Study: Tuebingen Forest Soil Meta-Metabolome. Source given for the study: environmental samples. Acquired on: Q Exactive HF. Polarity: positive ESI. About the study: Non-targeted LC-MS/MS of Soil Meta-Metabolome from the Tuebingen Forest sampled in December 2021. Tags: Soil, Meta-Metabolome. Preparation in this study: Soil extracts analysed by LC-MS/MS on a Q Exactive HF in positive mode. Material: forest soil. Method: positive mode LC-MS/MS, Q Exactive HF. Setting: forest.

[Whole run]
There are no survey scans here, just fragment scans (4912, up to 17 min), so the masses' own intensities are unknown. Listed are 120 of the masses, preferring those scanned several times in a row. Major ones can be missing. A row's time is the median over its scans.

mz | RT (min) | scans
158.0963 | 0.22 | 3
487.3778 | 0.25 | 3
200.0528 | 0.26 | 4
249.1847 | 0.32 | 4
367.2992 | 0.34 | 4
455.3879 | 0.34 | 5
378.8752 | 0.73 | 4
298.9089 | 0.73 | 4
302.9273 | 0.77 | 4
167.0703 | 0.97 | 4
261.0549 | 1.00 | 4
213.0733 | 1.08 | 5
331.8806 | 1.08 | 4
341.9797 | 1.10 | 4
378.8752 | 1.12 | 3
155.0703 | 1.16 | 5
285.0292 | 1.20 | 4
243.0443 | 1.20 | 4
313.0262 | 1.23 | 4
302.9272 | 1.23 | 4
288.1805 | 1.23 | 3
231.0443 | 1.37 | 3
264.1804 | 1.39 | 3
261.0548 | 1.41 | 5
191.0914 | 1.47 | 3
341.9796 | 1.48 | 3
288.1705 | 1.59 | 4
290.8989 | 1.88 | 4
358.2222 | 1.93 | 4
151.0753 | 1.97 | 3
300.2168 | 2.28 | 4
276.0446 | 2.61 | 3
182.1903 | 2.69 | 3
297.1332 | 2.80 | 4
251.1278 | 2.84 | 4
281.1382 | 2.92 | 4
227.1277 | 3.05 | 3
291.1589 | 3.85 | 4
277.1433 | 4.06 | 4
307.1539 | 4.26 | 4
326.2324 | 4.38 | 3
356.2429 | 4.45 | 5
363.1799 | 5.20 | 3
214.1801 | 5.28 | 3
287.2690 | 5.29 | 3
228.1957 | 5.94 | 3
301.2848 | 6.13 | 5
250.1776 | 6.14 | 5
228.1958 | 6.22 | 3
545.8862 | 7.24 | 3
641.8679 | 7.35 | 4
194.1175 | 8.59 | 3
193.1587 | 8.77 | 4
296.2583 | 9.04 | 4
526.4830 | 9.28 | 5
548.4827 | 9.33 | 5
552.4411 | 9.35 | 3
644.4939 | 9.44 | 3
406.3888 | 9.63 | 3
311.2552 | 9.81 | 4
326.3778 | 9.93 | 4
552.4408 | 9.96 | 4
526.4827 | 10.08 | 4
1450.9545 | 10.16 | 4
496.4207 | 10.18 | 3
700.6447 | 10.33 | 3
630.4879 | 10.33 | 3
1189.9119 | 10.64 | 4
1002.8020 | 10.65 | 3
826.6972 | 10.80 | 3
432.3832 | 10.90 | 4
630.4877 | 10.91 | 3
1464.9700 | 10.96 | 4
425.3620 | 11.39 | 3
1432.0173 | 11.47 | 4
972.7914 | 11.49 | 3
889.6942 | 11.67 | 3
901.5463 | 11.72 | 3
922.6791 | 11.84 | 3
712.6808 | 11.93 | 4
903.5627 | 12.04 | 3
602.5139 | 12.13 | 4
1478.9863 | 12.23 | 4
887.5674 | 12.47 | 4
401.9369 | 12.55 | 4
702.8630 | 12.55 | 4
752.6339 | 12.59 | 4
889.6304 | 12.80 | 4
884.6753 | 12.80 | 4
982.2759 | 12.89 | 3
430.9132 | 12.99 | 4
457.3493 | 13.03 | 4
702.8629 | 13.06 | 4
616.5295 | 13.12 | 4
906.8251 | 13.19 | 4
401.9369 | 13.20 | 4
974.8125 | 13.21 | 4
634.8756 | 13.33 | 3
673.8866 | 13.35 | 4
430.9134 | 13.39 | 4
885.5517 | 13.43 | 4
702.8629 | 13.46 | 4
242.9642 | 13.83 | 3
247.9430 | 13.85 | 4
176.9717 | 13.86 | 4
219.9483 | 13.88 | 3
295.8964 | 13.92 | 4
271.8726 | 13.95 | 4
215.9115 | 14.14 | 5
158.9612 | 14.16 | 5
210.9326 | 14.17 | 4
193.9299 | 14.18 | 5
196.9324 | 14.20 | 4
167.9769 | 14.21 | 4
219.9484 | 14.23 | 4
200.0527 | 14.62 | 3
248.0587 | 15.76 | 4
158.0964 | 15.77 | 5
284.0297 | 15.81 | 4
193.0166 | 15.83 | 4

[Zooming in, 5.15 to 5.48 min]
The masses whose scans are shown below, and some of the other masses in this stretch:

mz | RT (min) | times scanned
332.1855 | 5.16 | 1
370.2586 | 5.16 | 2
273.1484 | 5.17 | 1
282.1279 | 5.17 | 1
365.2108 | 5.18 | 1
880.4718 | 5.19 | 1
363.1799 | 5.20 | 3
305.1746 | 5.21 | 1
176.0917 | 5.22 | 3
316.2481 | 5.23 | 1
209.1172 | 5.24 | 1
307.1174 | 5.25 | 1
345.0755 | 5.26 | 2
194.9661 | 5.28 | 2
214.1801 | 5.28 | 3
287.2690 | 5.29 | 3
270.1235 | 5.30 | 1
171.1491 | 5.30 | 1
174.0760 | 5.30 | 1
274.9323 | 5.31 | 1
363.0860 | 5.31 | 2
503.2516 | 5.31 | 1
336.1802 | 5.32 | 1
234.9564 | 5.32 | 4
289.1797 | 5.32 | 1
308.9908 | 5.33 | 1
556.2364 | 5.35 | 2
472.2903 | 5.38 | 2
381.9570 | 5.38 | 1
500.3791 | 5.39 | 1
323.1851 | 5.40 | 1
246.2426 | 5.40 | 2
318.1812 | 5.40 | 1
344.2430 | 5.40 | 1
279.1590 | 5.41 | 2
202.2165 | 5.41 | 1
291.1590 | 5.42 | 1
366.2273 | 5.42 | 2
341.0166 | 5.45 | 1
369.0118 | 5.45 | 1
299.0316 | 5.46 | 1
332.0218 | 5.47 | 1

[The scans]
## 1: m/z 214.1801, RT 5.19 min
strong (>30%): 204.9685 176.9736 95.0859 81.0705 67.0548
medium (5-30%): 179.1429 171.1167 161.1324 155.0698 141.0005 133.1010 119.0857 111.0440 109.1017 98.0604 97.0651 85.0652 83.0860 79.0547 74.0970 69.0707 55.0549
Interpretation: Likely formula C12H20O2 ([M+NH4]+, ion C12H24NO2+).
Peak formulas, by exact mass:
m/z 179.1429 C12H19O+
m/z 161.1324 C12H17+
m/z 119.0857 C9H11+
m/z 111.0440 C6H7O2+
m/z 109.1017 C8H13+
m/z 97.0651 C6H9O+
m/z 95.0859 C7H11+
m/z 85.0652 C5H9O+
m/z 83.0860 C6H11+
m/z 81.0705 C6H9+
m/z 79.0547 C6H7+
m/z 69.0707 C5H9+
m/z 67.0548 C5H7+
m/z 55.0549 C4H7+

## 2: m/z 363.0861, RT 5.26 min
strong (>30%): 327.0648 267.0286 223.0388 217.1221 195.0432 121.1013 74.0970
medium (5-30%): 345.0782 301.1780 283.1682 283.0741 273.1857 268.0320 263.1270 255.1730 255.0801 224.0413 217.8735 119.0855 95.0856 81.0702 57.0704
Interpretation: Best ion formula, uncertain: C21H15O6+.

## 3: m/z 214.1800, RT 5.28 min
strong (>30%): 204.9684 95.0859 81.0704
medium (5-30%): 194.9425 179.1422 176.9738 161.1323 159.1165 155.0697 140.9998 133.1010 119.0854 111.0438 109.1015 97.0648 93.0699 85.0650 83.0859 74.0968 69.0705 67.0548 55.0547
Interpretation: Likely formula C12H20O2 ([M+NH4]+, ion C12H24NO2+).
Peak formulas, by exact mass:
m/z 161.1323 C12H17+
m/z 119.0854 C9H11+
m/z 111.0438 C6H7O2+
m/z 109.1015 C8H13+
m/z 97.0648 C6H9O+
m/z 95.0859 C7H11+
m/z 93.0699 C7H9+
m/z 85.0650 C5H9O+
m/z 83.0859 C6H11+
m/z 81.0704 C6H9+
m/z 69.0705 C5H9+
m/z 67.0548 C5H7+
m/z 55.0547 C4H7+

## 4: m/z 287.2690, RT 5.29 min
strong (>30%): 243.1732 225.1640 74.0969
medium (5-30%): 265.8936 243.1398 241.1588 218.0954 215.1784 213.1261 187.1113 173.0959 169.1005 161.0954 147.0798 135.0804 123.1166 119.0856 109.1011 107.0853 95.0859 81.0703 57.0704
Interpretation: Best ion formula, uncertain: C16H35N2O2+. A better scan would help confirm this.

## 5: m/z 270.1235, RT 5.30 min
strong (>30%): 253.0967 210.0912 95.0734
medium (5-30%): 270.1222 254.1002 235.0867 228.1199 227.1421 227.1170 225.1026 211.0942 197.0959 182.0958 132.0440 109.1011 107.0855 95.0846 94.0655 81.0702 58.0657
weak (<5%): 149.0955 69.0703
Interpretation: Likely formula C15H15N3O2 ([M+H]+, ion C15H16N3O2+).
Peak formulas, by exact mass:
m/z 270.1222 C15H16N3O2+ (precursor)
m/z 253.0967 C15H13N2O2+
m/z 235.0867 C15H11N2O+
m/z 225.1026 C14H13N2O+
m/z 210.0912 C14H12NO+
m/z 197.0959 C14H13O+
m/z 182.0958 C13H12N+
m/z 149.0955 C10H13O+
m/z 132.0440 C8H6NO+
m/z 107.0855 C8H11+
m/z 94.0655 C6H8N+
m/z 81.0702 C6H9+
m/z 69.0703 C5H9+
m/z 58.0657 C3H8N+

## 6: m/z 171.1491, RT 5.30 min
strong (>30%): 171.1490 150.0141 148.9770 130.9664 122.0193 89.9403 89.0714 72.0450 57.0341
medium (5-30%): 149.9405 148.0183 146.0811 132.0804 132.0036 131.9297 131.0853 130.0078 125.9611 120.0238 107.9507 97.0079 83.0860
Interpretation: The ion is C9H19N2O+. A better scan would help confirm this. Some main peaks are unassigned, so the spectrum may be mixed.

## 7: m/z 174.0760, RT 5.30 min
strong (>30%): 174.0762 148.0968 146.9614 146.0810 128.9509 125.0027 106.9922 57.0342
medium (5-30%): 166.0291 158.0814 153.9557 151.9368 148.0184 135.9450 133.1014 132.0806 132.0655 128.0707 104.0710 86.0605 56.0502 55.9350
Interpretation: Best ion formula, uncertain: C7H12NO4+.

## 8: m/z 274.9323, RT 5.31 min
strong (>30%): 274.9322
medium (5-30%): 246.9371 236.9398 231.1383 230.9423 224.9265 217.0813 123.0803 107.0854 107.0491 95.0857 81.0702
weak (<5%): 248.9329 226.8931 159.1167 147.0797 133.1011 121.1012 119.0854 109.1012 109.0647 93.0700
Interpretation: Neutral losses: CO to 246.9371, CO2 to 230.9423. No formula scored well. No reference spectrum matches.

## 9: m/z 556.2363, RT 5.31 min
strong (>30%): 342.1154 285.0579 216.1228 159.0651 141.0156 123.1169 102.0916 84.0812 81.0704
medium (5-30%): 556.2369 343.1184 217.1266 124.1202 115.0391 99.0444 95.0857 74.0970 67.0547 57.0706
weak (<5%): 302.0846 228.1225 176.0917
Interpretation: Fragments with one fitting formula: 123.1169 C9H15+, 115.0391 C5H7O3+, 102.0916 C5H12NO+, 99.0444 C5H7O2+, 95.0857 C7H11+, 84.0812 C5H10N+, 81.0704 C6H9+, 74.0970 C4H12N+, 67.0547 C5H7+. Possible markers: 84.0812 (lysine or pipecolate immonium). No formula scored well. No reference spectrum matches.

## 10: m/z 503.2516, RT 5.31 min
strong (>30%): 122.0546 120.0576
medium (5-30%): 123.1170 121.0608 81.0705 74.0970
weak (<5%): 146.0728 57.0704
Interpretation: Fragments with one fitting formula: 123.1170 C9H15+, 81.0705 C6H9+, 74.0970 C4H12N+. No formula scored well. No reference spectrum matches.

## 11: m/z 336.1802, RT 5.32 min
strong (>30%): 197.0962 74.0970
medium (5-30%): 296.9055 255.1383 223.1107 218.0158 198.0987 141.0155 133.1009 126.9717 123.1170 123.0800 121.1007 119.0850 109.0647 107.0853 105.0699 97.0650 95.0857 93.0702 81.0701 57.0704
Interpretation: Best ion formula, uncertain: C18H26NO5+.
Peak formulas, by exact mass:
m/z 255.1383 C17H19O2+
m/z 123.1170 C9H15+
m/z 123.0800 C8H11O+
m/z 119.0850 C9H11+
m/z 109.0647 C7H9O+
m/z 107.0853 C8H11+
m/z 105.0699 C8H9+
m/z 97.0650 C6H9O+
m/z 95.0857 C7H11+
m/z 93.0702 C7H9+
m/z 81.0701 C6H9+
m/z 57.0704 C4H9+

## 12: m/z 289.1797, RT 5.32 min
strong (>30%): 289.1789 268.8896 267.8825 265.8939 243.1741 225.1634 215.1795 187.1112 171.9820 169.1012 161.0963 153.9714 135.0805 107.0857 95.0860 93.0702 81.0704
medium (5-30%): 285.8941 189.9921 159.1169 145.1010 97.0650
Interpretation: Likely formula C18H24O3 ([M+H]+, ion C18H25O3+).
Peak formulas, by exact mass:
m/z 289.1789 C18H25O3+ (precursor)
m/z 243.1741 C17H23O+
m/z 225.1634 C17H21+
m/z 215.1795 C16H23+
m/z 187.1112 C13H15O+
m/z 169.1012 C13H13+
m/z 161.0963 C11H13O+
m/z 159.1169 C12H15+
m/z 145.1010 C11H13+
m/z 135.0805 C9H11O+
m/z 107.0857 C8H11+
m/z 97.0650 C6H9O+
m/z 95.0860 C7H11+
m/z 93.0702 C7H9+
m/z 81.0704 C6H9+

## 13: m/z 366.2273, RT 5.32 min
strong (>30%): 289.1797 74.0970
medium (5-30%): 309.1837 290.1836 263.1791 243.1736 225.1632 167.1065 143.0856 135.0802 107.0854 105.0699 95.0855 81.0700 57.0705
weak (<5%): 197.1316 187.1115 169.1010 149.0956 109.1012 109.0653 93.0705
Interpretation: The ion is C20H32NO5+.
Peak formulas, by exact mass:
m/z 289.1797 C18H25O3+
m/z 187.1115 C13H15O+
m/z 169.1010 C13H13+
m/z 167.1065 C10H15O2+
m/z 143.0856 C11H11+
m/z 135.0802 C9H11O+
m/z 109.1012 C8H13+
m/z 109.0653 C7H9O+
m/z 107.0854 C8H11+
m/z 105.0699 C8H9+
m/z 95.0855 C7H11+
m/z 81.0700 C6H9+
m/z 57.0705 C4H9+

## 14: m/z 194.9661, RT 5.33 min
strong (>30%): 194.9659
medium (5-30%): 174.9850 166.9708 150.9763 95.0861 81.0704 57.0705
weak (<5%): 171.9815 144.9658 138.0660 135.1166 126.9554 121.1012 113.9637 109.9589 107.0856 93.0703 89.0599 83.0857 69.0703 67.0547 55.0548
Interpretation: Neutral losses: CO to 166.9708, CO2 to 150.9763. No formula scored well. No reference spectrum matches.

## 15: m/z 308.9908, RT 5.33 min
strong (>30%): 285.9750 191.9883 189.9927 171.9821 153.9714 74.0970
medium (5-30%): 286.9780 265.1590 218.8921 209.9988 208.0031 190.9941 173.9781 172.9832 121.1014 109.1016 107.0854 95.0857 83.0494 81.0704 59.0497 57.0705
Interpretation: Fragments with one fitting formula: 107.0854 C8H11+, 95.0857 C7H11+, 83.0494 C5H7O+, 81.0704 C6H9+, 74.0970 C4H12N+. No formula scored well. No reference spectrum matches.

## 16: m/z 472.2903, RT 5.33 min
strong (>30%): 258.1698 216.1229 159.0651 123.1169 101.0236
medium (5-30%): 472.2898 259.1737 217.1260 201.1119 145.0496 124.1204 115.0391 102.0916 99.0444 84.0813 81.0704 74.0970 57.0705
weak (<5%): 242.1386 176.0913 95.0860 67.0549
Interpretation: Tentative formulas, best first: C24H42NO8+ 0.82. Under C24H42NO8+: fragments: 258.1698 C13H24NO4+, 242.1386 C12H20NO4+, 216.1229 C10H18NO4+, 201.1119 C10H17O4+, 176.0913 C7H14NO4+, 159.0651 C7H11O4+, 145.0496 C6H9O4+, 123.1169 C9H15+, 115.0391 C5H7O3+, 101.0236 C4H5O3+, 99.0444 C5H7O2+, 81.0704 C6H9+, 67.0549 C5H7+, 57.0705 C4H9+. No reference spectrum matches.

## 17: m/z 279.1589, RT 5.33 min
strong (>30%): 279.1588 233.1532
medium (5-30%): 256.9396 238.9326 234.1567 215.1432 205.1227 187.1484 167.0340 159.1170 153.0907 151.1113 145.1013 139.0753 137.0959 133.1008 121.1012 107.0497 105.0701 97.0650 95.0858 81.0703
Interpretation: Likely formula C16H22O4 ([M+H]+, ion C16H23O4+).
Candidates for C16H22O4 [M+H]+, with the chance of each:
C=C1C2C(=CCOC=O)CCC1(C)C(C)CC2OC=O, p=0.04
CC1(C)CCCC2(C)C3C(=CCC12)C(=O)OC3OC=O, p=0.03
CC12C=CC3C(C)(C(=O)O)CCCC3(C)C1CC(=O)O2, p=0.03
something else, p=0.90
Peak formulas, by exact mass:
m/z 279.1588 C16H23O4+ (precursor)
m/z 233.1532 C15H21O2+
m/z 215.1432 C15H19O+
m/z 205.1227 C13H17O2+
m/z 187.1484 C14H19+
m/z 167.0340 C8H7O4+
m/z 159.1170 C12H15+
m/z 153.0907 C9H13O2+
m/z 151.1113 C10H15O+
m/z 145.1013 C11H13+
m/z 139.0753 C8H11O2+
m/z 137.0959 C9H13O+
m/z 107.0497 C7H7O+
m/z 105.0701 C8H9+
m/z 97.0650 C6H9O+
m/z 95.0858 C7H11+
m/z 81.0703 C6H9+

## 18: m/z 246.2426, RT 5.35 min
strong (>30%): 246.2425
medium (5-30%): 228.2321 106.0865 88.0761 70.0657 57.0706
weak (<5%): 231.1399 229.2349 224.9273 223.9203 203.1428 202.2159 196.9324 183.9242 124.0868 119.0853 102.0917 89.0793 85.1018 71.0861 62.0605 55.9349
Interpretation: The ion is C14H32NO2+.
Peak formulas, by exact mass:
m/z 246.2425 C14H32NO2+ (precursor)
m/z 228.2321 C14H30NO+
m/z 85.1018 C6H13+
m/z 71.0861 C5H11+
m/z 57.0706 C4H9+

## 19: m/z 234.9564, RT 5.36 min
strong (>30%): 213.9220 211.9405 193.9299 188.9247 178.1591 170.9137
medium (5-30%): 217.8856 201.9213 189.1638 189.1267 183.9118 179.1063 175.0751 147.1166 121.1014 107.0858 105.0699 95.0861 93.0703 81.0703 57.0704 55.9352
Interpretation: Reads as iron adduct ion (FeC5H8N2O3Cl+).

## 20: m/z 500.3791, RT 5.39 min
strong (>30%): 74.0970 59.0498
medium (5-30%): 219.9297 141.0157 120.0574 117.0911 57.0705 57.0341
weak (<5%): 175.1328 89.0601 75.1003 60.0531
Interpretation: The ion is C24H54NO9+. Likely class: Organooxygen compounds.
Peak formulas, by exact mass:
m/z 120.0574 C8H8O+•
m/z 117.0911 C6H13O2+
m/z 59.0498 C3H7O+
m/z 57.0705 C4H9+
m/z 57.0341 C3H5O+

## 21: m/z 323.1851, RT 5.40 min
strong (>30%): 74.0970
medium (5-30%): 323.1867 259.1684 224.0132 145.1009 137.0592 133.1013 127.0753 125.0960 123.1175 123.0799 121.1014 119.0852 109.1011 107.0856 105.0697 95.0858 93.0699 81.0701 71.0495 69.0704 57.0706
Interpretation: Likely formula C18H26O5 ([M+H]+, ion C18H27O5+).
Peak formulas, by exact mass:
m/z 323.1867 C18H27O5+ (precursor)
m/z 145.1009 C11H13+
m/z 137.0592 C8H9O2+
m/z 127.0753 C7H11O2+
m/z 125.0960 C8H13O+
m/z 123.1175 C9H15+
m/z 123.0799 C8H11O+
m/z 119.0852 C9H11+
m/z 109.1011 C8H13+
m/z 107.0856 C8H11+
m/z 105.0697 C8H9+
m/z 95.0858 C7H11+
m/z 93.0699 C7H9+
m/z 81.0701 C6H9+
m/z 71.0495 C4H7O+
m/z 69.0704 C5H9+
m/z 57.0706 C4H9+

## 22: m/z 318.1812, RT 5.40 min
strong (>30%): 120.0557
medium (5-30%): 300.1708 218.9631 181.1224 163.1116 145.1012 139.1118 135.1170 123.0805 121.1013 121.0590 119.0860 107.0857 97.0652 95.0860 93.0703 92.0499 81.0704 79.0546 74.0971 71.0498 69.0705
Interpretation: Formula only (level 4): C17H23N3O3, [M+H]+.
Peak formulas, by exact mass:
m/z 300.1708 C17H22N3O2+
m/z 181.1224 C11H17O2+
m/z 163.1116 C11H15O+
m/z 145.1012 C11H13+
m/z 139.1118 C9H15O+
m/z 135.1170 C10H15+
m/z 123.0805 C8H11O+
m/z 120.0557 C6H6N3+
m/z 119.0860 C9H11+
m/z 107.0857 C8H11+
m/z 97.0652 C6H9O+
m/z 95.0860 C7H11+
m/z 93.0703 C7H9+
m/z 92.0499 C6H6N+
m/z 81.0704 C6H9+
m/z 79.0546 C6H7+
m/z 74.0971 C4H12N+
m/z 71.0498 C4H7O+
m/z 69.0705 C5H9+

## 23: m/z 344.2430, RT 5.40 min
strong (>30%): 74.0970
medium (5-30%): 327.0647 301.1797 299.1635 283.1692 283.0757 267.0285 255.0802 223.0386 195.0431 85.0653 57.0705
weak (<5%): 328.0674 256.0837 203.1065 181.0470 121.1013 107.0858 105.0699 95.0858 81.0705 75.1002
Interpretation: Best ion formula, uncertain: C18H34NO5+.
Peak formulas, by exact mass:
m/z 105.0699 C8H9+
m/z 95.0858 C7H11+
m/z 85.0653 C5H9O+
m/z 81.0705 C6H9+
m/z 57.0705 C4H9+

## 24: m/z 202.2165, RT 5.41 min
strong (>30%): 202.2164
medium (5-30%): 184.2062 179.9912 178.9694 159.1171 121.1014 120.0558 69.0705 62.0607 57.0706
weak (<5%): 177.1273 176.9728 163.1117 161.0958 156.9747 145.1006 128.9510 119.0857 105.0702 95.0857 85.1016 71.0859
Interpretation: Best ion formula, uncertain: C12H28NO+.

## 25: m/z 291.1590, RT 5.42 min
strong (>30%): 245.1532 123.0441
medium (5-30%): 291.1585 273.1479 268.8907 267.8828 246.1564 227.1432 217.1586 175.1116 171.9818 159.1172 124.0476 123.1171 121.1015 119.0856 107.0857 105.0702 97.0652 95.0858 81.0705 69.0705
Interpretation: Likely formula C17H22O4 ([M+H]+, ion C17H23O4+).
Candidates for C17H22O4 [M+H]+, with the chance of each:
CC1(C(=O)O)CCCC2(C)C3CCC(=O)C=C3C(=O)CC12, p=0.11
something else, p=0.89
Peak formulas, by exact mass:
m/z 291.1585 C17H23O4+ (precursor)
m/z 245.1532 C16H21O2+
m/z 227.1432 C16H19O+
m/z 217.1586 C15H21O+
m/z 175.1116 C12H15O+
m/z 159.1172 C12H15+
m/z 123.1171 C9H15+
m/z 123.0441 C7H7O2+
m/z 119.0856 C9H11+
m/z 107.0857 C8H11+
m/z 105.0702 C8H9+
m/z 97.0652 C6H9O+
m/z 95.0858 C7H11+
m/z 81.0705 C6H9+
m/z 69.0705 C5H9+

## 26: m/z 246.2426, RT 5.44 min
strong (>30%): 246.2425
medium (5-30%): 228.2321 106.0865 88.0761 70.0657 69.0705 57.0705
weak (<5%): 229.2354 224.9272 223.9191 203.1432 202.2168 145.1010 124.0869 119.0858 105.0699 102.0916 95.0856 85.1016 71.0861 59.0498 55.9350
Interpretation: The ion is C14H32NO2+.
Peak formulas, by exact mass:
m/z 246.2425 C14H32NO2+ (precursor)
m/z 228.2321 C14H30NO+
m/z 202.2168 C12H28NO+
m/z 95.0856 C7H11+
m/z 85.1016 C6H13+
m/z 71.0861 C5H11+
m/z 69.0705 C5H9+
m/z 59.0498 C3H7O+
m/z 57.0705 C4H9+

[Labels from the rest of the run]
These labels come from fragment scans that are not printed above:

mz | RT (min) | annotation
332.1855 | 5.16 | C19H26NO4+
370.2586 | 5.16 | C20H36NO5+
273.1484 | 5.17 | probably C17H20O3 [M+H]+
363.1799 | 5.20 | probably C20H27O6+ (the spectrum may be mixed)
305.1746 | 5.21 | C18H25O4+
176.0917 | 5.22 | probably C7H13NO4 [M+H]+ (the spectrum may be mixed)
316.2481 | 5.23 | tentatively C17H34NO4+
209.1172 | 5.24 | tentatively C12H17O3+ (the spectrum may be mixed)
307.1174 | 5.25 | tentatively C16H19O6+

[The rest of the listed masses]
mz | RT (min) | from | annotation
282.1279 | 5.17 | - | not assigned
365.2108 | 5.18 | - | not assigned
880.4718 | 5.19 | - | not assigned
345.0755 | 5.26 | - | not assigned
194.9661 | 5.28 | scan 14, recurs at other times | not assigned (perhaps background, or a peak's tail)
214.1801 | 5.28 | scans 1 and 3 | probably C12H20O2 [M+NH4]+
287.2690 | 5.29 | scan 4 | tentatively C16H35N2O2+
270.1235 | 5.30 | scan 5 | probably C15H15N3O2 [M+H]+
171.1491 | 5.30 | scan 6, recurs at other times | probably C9H19N2O+ (the spectrum may be mixed) (perhaps background, or a peak's tail)
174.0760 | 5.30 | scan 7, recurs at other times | tentatively C7H12NO4+ (perhaps background, or a peak's tail)
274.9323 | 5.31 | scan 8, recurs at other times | not assigned (perhaps background, or a peak's tail)
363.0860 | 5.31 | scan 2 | tentatively C21H15O6+
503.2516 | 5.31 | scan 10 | not assigned
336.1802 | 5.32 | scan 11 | tentatively C18H26NO5+
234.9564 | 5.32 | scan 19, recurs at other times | probably an iron adduct ion (perhaps background, or a peak's tail)
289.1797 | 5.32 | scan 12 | probably C18H24O3 [M+H]+
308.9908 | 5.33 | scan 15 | not assigned
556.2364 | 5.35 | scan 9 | not assigned
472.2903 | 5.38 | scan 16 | not assigned
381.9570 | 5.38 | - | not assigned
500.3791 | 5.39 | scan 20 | C24H54NO9+
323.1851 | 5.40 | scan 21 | probably C18H26O5 [M+H]+
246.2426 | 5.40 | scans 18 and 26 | C14H32NO2+
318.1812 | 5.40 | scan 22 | probably C17H23N3O3 [M+H]+
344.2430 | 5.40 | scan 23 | tentatively C18H34NO5+
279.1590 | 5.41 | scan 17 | probably C16H22O4 [M+H]+
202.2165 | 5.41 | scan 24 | tentatively C12H28NO+
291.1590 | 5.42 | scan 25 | probably C17H22O4 [M+H]+
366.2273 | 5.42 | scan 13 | C20H32NO5+
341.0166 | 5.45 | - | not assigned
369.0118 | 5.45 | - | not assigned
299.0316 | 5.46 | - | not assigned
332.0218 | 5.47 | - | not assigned